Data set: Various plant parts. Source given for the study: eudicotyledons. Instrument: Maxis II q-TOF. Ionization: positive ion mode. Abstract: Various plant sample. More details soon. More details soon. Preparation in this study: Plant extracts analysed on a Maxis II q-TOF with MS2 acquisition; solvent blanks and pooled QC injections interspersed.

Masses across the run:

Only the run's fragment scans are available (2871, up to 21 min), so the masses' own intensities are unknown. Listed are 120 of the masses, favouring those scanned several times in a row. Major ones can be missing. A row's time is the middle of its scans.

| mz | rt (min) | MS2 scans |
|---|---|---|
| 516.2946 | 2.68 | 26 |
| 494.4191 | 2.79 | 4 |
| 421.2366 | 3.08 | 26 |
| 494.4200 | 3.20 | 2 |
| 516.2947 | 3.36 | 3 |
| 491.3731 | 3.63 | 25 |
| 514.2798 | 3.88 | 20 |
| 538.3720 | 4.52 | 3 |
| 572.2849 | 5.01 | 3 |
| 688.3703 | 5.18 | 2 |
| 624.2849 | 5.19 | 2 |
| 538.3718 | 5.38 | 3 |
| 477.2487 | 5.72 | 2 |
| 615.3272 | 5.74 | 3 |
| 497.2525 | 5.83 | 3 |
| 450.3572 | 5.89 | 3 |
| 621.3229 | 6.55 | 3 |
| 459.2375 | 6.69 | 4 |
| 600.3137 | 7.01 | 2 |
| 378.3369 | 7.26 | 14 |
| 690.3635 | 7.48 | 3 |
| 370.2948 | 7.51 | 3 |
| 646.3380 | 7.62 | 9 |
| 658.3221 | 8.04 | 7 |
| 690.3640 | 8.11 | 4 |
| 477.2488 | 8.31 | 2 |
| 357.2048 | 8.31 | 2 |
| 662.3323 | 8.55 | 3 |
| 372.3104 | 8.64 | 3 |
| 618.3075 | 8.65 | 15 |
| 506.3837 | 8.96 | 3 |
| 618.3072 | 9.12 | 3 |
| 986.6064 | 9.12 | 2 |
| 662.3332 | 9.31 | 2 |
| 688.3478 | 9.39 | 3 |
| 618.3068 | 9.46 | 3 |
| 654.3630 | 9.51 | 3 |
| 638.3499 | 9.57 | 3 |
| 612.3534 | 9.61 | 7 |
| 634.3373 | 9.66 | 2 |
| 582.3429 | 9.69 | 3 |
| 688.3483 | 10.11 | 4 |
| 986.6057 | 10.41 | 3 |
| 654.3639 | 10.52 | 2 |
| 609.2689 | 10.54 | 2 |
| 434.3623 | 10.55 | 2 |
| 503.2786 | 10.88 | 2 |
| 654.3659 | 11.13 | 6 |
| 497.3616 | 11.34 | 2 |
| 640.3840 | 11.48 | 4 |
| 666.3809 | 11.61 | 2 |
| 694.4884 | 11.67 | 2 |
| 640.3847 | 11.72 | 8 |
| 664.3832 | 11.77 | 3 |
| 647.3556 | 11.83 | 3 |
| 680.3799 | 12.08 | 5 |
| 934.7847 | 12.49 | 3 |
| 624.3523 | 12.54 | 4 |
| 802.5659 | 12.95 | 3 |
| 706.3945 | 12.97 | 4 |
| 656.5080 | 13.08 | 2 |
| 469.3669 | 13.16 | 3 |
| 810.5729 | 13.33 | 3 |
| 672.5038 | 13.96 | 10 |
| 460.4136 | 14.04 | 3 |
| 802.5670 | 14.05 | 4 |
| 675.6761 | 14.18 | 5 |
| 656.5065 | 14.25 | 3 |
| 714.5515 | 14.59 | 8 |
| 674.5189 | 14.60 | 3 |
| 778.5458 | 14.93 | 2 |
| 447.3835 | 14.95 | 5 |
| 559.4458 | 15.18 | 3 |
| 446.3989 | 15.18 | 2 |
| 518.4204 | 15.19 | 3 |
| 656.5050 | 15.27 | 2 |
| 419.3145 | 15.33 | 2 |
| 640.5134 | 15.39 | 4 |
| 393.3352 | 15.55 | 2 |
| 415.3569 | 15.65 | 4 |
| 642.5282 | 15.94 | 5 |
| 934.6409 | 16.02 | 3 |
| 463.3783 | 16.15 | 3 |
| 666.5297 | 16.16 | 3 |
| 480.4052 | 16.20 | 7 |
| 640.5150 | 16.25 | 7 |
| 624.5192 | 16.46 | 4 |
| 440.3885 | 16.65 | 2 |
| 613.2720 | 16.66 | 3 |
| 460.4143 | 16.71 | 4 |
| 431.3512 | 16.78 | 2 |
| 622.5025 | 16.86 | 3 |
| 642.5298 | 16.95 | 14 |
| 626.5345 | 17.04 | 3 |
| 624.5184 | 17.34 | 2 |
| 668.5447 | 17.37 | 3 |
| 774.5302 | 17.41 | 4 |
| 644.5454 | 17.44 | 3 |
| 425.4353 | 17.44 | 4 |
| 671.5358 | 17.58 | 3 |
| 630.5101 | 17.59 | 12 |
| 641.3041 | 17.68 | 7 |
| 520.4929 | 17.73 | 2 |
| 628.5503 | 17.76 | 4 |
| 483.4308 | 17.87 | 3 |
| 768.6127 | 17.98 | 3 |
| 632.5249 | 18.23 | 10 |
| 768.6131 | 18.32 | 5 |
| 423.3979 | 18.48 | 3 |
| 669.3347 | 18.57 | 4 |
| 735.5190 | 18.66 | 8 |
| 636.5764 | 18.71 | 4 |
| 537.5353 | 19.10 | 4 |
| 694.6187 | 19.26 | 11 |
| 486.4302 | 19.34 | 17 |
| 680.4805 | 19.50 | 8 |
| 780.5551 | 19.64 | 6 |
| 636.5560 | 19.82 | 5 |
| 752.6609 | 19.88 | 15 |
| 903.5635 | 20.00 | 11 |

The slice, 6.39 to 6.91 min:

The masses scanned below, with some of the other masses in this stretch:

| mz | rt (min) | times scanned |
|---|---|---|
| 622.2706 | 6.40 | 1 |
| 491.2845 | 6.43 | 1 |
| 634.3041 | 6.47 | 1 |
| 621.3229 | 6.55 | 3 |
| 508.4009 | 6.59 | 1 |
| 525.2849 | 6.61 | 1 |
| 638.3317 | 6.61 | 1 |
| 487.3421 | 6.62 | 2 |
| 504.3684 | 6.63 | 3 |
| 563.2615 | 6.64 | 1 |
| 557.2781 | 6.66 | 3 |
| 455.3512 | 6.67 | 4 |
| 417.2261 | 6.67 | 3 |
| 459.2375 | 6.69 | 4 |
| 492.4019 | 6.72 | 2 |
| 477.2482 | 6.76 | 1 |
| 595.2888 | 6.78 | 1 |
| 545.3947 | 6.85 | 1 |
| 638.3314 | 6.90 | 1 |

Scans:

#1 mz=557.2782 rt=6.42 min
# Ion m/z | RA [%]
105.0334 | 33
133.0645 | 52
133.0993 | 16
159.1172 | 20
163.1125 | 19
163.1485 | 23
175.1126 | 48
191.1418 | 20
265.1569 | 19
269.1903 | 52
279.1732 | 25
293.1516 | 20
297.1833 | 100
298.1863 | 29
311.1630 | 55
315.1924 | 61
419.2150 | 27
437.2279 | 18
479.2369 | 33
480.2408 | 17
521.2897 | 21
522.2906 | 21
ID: Fragments with one fitting formula: 163.1485 C12H19+, 159.1172 C12H15+.

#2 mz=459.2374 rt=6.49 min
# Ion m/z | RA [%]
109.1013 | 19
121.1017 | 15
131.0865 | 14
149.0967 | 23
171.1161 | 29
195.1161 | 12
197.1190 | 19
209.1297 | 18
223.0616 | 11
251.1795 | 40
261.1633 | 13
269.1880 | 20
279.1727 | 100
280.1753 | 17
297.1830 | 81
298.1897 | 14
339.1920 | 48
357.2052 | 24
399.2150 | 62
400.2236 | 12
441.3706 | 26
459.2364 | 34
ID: The ion is C26H35O7+. (p = 0.99).
Assigned peaks:
  459.2364 C26H35O7+ (precursor)
  400.2236 C24H32O5+•
  399.2150 C24H31O5+
  357.2052 C22H29O4+
  297.1830 C20H25O2+
  279.1727 C20H23O+
  269.1880 C19H25O+
  261.1633 C20H21+
  251.1795 C19H23+
  195.1161 C15H15+
  171.1161 C13H15+
  109.1013 C8H13+

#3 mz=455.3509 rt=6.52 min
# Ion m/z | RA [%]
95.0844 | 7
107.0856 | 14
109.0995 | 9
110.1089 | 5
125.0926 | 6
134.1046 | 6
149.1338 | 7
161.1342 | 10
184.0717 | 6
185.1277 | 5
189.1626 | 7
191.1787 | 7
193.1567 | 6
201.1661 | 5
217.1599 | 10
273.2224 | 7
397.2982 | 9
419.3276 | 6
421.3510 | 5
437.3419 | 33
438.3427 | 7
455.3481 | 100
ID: The ion is C30H47O3+.

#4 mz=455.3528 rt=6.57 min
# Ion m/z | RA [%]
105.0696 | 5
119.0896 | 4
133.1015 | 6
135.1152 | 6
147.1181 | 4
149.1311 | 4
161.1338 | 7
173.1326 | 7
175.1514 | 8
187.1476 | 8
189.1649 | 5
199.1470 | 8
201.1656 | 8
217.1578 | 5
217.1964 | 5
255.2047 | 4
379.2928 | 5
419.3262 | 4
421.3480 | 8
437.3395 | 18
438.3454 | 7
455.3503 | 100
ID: The ion is C30H47O3+.

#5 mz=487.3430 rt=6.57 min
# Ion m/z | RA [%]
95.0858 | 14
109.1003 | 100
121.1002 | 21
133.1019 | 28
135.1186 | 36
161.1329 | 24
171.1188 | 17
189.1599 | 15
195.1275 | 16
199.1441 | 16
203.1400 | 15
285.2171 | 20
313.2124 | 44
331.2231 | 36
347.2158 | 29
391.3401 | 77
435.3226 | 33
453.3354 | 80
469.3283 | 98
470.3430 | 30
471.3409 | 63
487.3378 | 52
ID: Ion formula probably C30H47O5+. This scan alone may not settle the call.

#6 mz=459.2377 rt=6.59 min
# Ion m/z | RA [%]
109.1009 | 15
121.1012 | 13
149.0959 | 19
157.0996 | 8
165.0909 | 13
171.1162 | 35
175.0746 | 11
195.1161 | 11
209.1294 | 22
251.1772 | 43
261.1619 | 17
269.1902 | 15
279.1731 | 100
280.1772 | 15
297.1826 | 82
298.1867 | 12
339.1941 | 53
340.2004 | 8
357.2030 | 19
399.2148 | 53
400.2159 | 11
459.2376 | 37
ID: The ion is C26H35O7+. (p = 0.99).
Assigned peaks:
  459.2376 C26H35O7+ (precursor)
  399.2148 C24H31O5+
  357.2030 C22H29O4+
  339.1941 C22H27O3+
  297.1826 C20H25O2+
  279.1731 C20H23O+
  269.1902 C19H25O+
  261.1619 C20H21+
  251.1772 C19H23+
  195.1161 C15H15+
  175.0746 C11H11O2+
  171.1162 C13H15+
  165.0909 C10H13O2+
  157.0996 C12H13+
  149.0959 C10H13O+
  109.1009 C8H13+

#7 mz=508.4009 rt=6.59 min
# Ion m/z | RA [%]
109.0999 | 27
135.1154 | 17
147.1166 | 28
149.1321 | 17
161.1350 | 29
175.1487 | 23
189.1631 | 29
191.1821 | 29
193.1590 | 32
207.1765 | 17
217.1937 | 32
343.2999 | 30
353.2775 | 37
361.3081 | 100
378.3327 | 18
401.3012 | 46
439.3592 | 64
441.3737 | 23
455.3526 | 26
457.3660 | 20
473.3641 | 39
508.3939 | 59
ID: Ion formula probably C30H54NO5+. This scan alone may not settle the call.

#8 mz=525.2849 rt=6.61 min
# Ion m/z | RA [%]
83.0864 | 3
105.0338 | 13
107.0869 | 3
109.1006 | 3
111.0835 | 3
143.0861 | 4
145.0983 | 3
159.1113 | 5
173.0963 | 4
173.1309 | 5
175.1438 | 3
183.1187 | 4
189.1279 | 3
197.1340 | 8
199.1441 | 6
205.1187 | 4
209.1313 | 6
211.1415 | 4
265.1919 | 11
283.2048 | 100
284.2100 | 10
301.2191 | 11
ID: Ion formula probably C31H41O7+. (p = 0.86). Class: Prenol lipids.
Assigned peaks:
  283.2048 C20H27O+
  209.1313 C16H17+
  173.1309 C13H17+
  105.0338 C7H5O+
Candidates for C31H40O7 [M+H]+, with the chance of each:
  CC(=O)OC1C2C(OC(=O)c3ccccc3)C(C)CC2(OC(C)=O)C(=O)C(C)C2C3C(CCC12C)C3(C)C: 0.06
  Euphoscopoid E, CC(=O)OC1C(C)C=CC(C)(C)C(=O)CCC(C)=CC2C(OC(=O)c3ccccc3)C(C)CC21OC(C)=O: 0.04
  something else: 0.90

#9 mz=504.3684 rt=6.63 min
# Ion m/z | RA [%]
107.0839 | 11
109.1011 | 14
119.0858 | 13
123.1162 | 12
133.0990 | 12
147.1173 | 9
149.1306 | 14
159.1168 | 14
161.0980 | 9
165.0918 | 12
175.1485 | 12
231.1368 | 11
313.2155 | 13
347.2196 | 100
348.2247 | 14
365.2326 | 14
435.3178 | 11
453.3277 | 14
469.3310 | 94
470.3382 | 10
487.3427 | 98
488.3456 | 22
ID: Ion C30H50NO5+, likely [M+NH4]+ of C30H46O5; structure open. (p = 0.98).
Assigned peaks:
  487.3427 C30H47O5+
  470.3382 C30H46O4+•
  469.3310 C30H45O4+
  365.2326 C21H33O5+
  347.2196 C21H31O4+
  313.2155 C21H29O2+
  231.1368 C15H19O2+
  175.1485 C13H19+
  159.1168 C12H15+
  147.1173 C11H15+
  123.1162 C9H15+
  119.0858 C9H11+
  109.1011 C8H13+

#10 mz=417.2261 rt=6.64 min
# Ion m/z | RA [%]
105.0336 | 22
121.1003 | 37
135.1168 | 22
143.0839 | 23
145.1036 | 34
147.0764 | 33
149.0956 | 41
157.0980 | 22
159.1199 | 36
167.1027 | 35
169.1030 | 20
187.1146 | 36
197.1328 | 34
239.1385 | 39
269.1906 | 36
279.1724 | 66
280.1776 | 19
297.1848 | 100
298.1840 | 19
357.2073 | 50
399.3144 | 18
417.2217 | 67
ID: Fragments with one fitting formula: 135.1168 C10H15+.

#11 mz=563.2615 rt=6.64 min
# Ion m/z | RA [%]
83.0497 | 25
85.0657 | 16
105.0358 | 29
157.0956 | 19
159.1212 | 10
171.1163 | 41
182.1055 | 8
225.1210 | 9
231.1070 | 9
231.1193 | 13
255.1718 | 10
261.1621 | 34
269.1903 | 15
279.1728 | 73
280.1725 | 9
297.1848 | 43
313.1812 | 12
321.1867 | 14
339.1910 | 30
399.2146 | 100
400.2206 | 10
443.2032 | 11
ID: Ion formula probably C33H39O8+. (p = 0.57).
Assigned peaks:
  443.2032 C25H31O7+
  399.2146 C24H31O5+
  297.1848 C20H25O2+
  279.1728 C20H23O+
  269.1903 C19H25O+
  261.1621 C20H21+
  255.1718 C18H23O+
  171.1163 C13H15+
  83.0497 C5H7O+

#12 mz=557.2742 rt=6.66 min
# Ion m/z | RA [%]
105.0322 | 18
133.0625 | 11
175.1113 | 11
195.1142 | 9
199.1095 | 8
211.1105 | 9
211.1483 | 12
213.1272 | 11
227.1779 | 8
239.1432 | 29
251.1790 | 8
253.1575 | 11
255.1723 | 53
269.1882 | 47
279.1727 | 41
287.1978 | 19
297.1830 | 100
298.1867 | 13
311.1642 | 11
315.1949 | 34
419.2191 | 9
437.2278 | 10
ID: Ion C31H41O9+, likely [M+H]+ of C31H40O9; structure open. (p = 0.79).
Assigned peaks:
  437.2278 C27H33O5+
  419.2191 C27H31O4+
  315.1949 C20H27O3+
  311.1642 C20H23O3+
  297.1830 C20H25O2+
  287.1978 C19H27O2+
  279.1727 C20H23O+
  269.1882 C19H25O+
  255.1723 C18H23O+
  253.1575 C18H21O+
  251.1790 C19H23+
  239.1432 C17H19O+
  227.1779 C17H23+
  213.1272 C15H17O+
  211.1483 C16H19+
  211.1105 C15H15O+
  175.1113 C12H15O+
  105.0322 C7H5O+
Candidates for C31H40O9 [M+H]+, with the chance of each:
  CC(=O)OC1CC(O)C(C)=CC2C(OC(=O)c3ccccc3)C(C)CC2(OC(C)=O)C(=O)C(C)=CC(O)C1(C)C: 0.25
  something else: 0.75

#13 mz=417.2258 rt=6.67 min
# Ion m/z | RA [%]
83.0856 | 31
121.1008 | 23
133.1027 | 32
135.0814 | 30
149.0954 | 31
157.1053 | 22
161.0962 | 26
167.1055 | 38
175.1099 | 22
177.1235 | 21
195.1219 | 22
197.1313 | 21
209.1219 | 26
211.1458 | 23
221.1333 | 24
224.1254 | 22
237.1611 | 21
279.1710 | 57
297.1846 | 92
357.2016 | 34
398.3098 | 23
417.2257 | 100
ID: The ion is C24H33O6+. This scan alone may not settle the call.

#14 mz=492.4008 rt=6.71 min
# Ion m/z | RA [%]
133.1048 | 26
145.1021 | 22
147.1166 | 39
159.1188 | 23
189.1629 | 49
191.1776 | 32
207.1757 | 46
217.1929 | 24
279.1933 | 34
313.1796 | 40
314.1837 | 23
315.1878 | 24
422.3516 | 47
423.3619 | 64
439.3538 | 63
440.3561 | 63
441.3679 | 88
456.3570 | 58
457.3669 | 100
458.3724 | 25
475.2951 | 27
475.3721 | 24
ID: Ion formula probably C30H54NO4+. This scan alone may not settle the call.

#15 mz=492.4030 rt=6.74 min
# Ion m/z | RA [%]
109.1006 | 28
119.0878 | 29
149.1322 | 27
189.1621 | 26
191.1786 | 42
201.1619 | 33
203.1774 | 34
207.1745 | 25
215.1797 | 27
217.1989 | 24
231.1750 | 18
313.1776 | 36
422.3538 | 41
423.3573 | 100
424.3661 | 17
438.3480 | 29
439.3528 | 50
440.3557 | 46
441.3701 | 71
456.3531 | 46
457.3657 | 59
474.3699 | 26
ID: Ion formula probably C30H54NO4+. (p = 0.81).
Assigned peaks:
  474.3699 C30H50O4+•
  457.3657 C30H49O3+
  439.3528 C30H47O2+
  438.3480 C30H46O2+•
  422.3538 C30H46O+•
  231.1750 C16H23O+
  215.1797 C16H23+
  207.1745 C14H23O+
  203.1774 C15H23+
  201.1619 C15H21+
  191.1786 C14H23+
  189.1621 C14H21+
  149.1322 C11H17+
  109.1006 C8H13+
Candidates for C30H50O4 [M+NH4]+, with the chance of each:
  CC1(C)CCC2(OC=O)CCC3(C)C(C(O)CC4C5(C)CCC(O)C(C)(C)C5CCC43C)C2C1: 0.13
  something else: 0.87

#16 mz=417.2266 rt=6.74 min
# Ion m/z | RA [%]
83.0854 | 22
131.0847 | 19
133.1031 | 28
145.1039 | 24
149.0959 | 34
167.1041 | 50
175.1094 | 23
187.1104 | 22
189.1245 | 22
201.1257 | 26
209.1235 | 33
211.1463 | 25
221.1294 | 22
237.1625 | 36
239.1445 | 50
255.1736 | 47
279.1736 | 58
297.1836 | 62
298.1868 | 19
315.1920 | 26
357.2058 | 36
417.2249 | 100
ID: The ion is C24H33O6+. (p = 0.99).
Assigned peaks:
  417.2249 C24H33O6+ (precursor)
  357.2058 C22H29O4+
  297.1836 C20H25O2+
  279.1736 C20H23O+
  255.1736 C18H23O+
  237.1625 C18H21+
  211.1463 C16H19+
  201.1257 C14H17O+
  187.1104 C13H15O+
  149.0959 C10H13O+
  131.0847 C10H11+
  83.0854 C6H11+

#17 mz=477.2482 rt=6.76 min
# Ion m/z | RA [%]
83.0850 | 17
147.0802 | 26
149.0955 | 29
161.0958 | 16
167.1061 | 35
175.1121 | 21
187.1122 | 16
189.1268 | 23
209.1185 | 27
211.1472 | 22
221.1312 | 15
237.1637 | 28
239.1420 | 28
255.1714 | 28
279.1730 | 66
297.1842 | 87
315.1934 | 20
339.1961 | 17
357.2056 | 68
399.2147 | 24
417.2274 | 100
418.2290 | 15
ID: Ion C26H37O8+, likely [M+H]+ of C26H36O8; structure open. (p = 0.98). Class: Prenol lipids.
Assigned peaks:
  417.2274 C24H33O6+
  399.2147 C24H31O5+
  357.2056 C22H29O4+
  339.1961 C22H27O3+
  315.1934 C20H27O3+
  297.1842 C20H25O2+
  279.1730 C20H23O+
  239.1420 C17H19O+
  237.1637 C18H21+
  221.1312 C17H17+
  211.1472 C16H19+
  189.1268 C13H17O+
  187.1122 C13H15O+
  175.1121 C12H15O+
  167.1061 C10H15O2+
  161.0958 C11H13O+
  149.0955 C10H13O+
  147.0802 C10H11O+
  83.0850 C6H11+

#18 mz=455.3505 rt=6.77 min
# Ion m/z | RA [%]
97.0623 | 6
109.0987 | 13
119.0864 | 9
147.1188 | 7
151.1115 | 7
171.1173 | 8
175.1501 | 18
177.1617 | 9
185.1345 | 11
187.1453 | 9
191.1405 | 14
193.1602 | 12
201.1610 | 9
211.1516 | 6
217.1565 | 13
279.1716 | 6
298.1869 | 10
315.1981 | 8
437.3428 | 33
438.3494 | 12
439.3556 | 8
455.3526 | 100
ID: The ion is C30H47O3+. This scan alone may not settle the call.

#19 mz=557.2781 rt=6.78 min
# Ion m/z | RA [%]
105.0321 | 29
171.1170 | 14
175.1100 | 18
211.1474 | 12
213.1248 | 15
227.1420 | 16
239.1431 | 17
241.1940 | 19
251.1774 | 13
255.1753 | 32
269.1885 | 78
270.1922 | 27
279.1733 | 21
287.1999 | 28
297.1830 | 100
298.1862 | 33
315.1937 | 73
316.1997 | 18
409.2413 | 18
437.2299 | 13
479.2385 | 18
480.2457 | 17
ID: Ion C31H41O9+, likely [M+H]+ of C31H40O9; structure open. (p = 0.95).
Assigned peaks:
  479.2385 C29H35O6+
  437.2299 C27H33O5+
  315.1937 C20H27O3+
  297.1830 C20H25O2+
  287.1999 C19H27O2+
  279.1733 C20H23O+
  269.1885 C19H25O+
  251.1774 C19H23+
  241.1940 C18H25+
  239.1431 C17H19O+
  227.1420 C16H19O+
  211.1474 C16H19+
  175.1100 C12H15O+
  171.1170 C13H15+
  105.0321 C7H5O+

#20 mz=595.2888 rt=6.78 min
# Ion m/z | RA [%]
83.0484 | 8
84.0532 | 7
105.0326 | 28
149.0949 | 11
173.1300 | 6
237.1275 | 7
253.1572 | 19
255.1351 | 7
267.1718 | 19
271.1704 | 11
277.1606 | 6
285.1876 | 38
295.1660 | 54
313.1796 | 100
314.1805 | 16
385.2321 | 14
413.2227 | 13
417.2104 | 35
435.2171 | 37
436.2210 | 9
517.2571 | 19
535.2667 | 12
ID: Ion formula probably C34H43O9+. (p = 0.80). Class: Prenol lipids.
Assigned peaks:
  535.2667 C32H39O7+
  517.2571 C32H37O6+
  435.2171 C27H31O5+
  417.2104 C20H33O9+
  413.2227 C32H29+
  313.1796 C20H25O3+
  267.1718 C19H23O+
  253.1572 C18H21O+
  237.1275 C17H17O+
  149.0949 C10H13O+
  105.0326 C7H5O+
  83.0484 C5H7O+
Candidates for C34H42O9 [M+H]+, with the chance of each:
  CC=C(C)C(=O)OC1C(O)C(C)=CC23OC2(CC(C)C3OC(=O)c2ccccc2)C(=O)C(C)C(OC(C)=O)C2C1C2(C)C: 0.18
  CC(=O)OC(C(=O)OC1C(OC(=O)c2ccccc2)C2(C)C(C)=CCCC2C(C)(C=CC2=CC(=O)OC2)C1(C)O)C(C)C: 0.12
  something else: 0.70

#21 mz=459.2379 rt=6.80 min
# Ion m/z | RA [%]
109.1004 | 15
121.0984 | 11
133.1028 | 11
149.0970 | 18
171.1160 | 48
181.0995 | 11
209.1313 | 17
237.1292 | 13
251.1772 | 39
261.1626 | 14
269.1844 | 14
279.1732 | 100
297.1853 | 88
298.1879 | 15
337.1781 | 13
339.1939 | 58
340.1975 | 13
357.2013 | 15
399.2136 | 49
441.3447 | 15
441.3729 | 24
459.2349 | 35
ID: The ion is C26H35O7+. (p = 0.99).
Assigned peaks:
  459.2349 C26H35O7+ (precursor)
  399.2136 C24H31O5+
  339.1939 C22H27O3+
  337.1781 C22H25O3+
  297.1853 C20H25O2+
  279.1732 C20H23O+
  261.1626 C20H21+
  251.1772 C19H23+
  209.1313 C16H17+
  181.0995 C14H13+
  171.1160 C13H15+
  109.1004 C8H13+

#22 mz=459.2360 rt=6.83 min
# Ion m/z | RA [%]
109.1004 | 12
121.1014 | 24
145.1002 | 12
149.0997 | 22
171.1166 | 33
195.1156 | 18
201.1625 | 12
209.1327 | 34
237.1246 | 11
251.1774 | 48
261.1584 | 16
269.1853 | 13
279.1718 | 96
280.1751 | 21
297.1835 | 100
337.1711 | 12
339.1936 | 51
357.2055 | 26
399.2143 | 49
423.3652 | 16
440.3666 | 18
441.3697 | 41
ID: The ion is C26H35O7+. (p = 0.99).
Assigned peaks:
  399.2143 C24H31O5+
  357.2055 C22H29O4+
  339.1936 C22H27O3+
  297.1835 C20H25O2+
  279.1718 C20H23O+
  251.1774 C19H23+
  209.1327 C16H17+
  201.1625 C15H21+
  195.1156 C15H15+
  171.1166 C13H15+
  145.1002 C11H13+
  109.1004 C8H13+

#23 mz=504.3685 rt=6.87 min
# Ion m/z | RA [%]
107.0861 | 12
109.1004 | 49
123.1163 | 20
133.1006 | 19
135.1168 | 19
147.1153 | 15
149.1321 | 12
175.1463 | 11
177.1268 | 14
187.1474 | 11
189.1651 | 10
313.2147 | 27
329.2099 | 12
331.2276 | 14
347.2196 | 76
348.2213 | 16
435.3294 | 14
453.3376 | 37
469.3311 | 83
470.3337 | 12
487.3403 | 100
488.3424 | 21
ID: Ion C30H50NO5+, likely [M+NH4]+ of C30H46O5; structure open. (p = 0.97).
Assigned peaks:
  487.3403 C30H47O5+
  469.3311 C30H45O4+
  347.2196 C21H31O4+
  331.2276 C21H31O3+
  329.2099 C21H29O3+
  313.2147 C21H29O2+
  187.1474 C14H19+
  177.1268 C12H17O+
  149.1321 C11H17+
  147.1153 C11H15+
  135.1168 C10H15+
  123.1163 C9H15+
  109.1004 C8H13+
  107.0861 C8H11+

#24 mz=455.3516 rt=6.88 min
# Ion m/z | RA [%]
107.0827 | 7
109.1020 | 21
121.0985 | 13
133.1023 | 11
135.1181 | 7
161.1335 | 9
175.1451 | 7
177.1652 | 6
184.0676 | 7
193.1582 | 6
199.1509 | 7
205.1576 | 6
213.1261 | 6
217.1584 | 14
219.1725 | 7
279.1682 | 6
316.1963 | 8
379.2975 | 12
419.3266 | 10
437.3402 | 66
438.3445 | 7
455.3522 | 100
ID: Ion C30H47O3+, likely [M+H]+ of C30H46O3; structure open. This scan alone may not settle the call. (p = 0.76).
Assigned peaks:
  455.3522 C30H47O3+ (precursor)
  437.3402 C30H45O2+
  419.3266 C30H43O+
  379.2975 C27H39O+
  219.1725 C15H23O+
  217.1584 C15H21O+
  213.1261 C15H17O+
  205.1576 C14H21O+
  193.1582 C13H21O+

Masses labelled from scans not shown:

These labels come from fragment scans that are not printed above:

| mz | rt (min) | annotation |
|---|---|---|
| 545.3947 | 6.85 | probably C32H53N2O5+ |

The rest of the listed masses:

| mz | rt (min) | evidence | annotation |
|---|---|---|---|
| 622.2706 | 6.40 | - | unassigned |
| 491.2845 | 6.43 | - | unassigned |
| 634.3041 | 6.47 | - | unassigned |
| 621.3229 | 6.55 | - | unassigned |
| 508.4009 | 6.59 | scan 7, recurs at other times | tentatively C30H54NO5+ (perhaps background, or a peak's tail) |
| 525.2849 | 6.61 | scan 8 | tentatively C31H41O7+ |
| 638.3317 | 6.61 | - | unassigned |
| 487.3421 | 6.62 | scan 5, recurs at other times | tentatively C30H47O5+ (perhaps background, or a peak's tail) |
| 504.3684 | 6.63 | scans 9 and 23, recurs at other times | probably C30H46O5 [M+NH4]+ (perhaps background, or a peak's tail) |
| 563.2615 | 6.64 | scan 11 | tentatively C33H39O8+ |
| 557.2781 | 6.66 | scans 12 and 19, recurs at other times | probably C31H40O9 [M+H]+ (perhaps background, or a peak's tail) |
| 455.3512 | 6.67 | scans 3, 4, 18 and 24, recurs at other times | probably C30H46O3 [M+H]+ (perhaps background, or a peak's tail) |
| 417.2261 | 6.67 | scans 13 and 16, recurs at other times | probably C24H33O6+ (perhaps background, or a peak's tail) |
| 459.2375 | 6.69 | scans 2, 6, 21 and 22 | C26H35O7+ |
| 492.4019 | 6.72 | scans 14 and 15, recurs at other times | tentatively C30H54NO4+ (perhaps background, or a peak's tail) |
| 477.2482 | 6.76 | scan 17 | probably C26H36O8 [M+H]+ |
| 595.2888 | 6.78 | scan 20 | tentatively C34H43O9+ |
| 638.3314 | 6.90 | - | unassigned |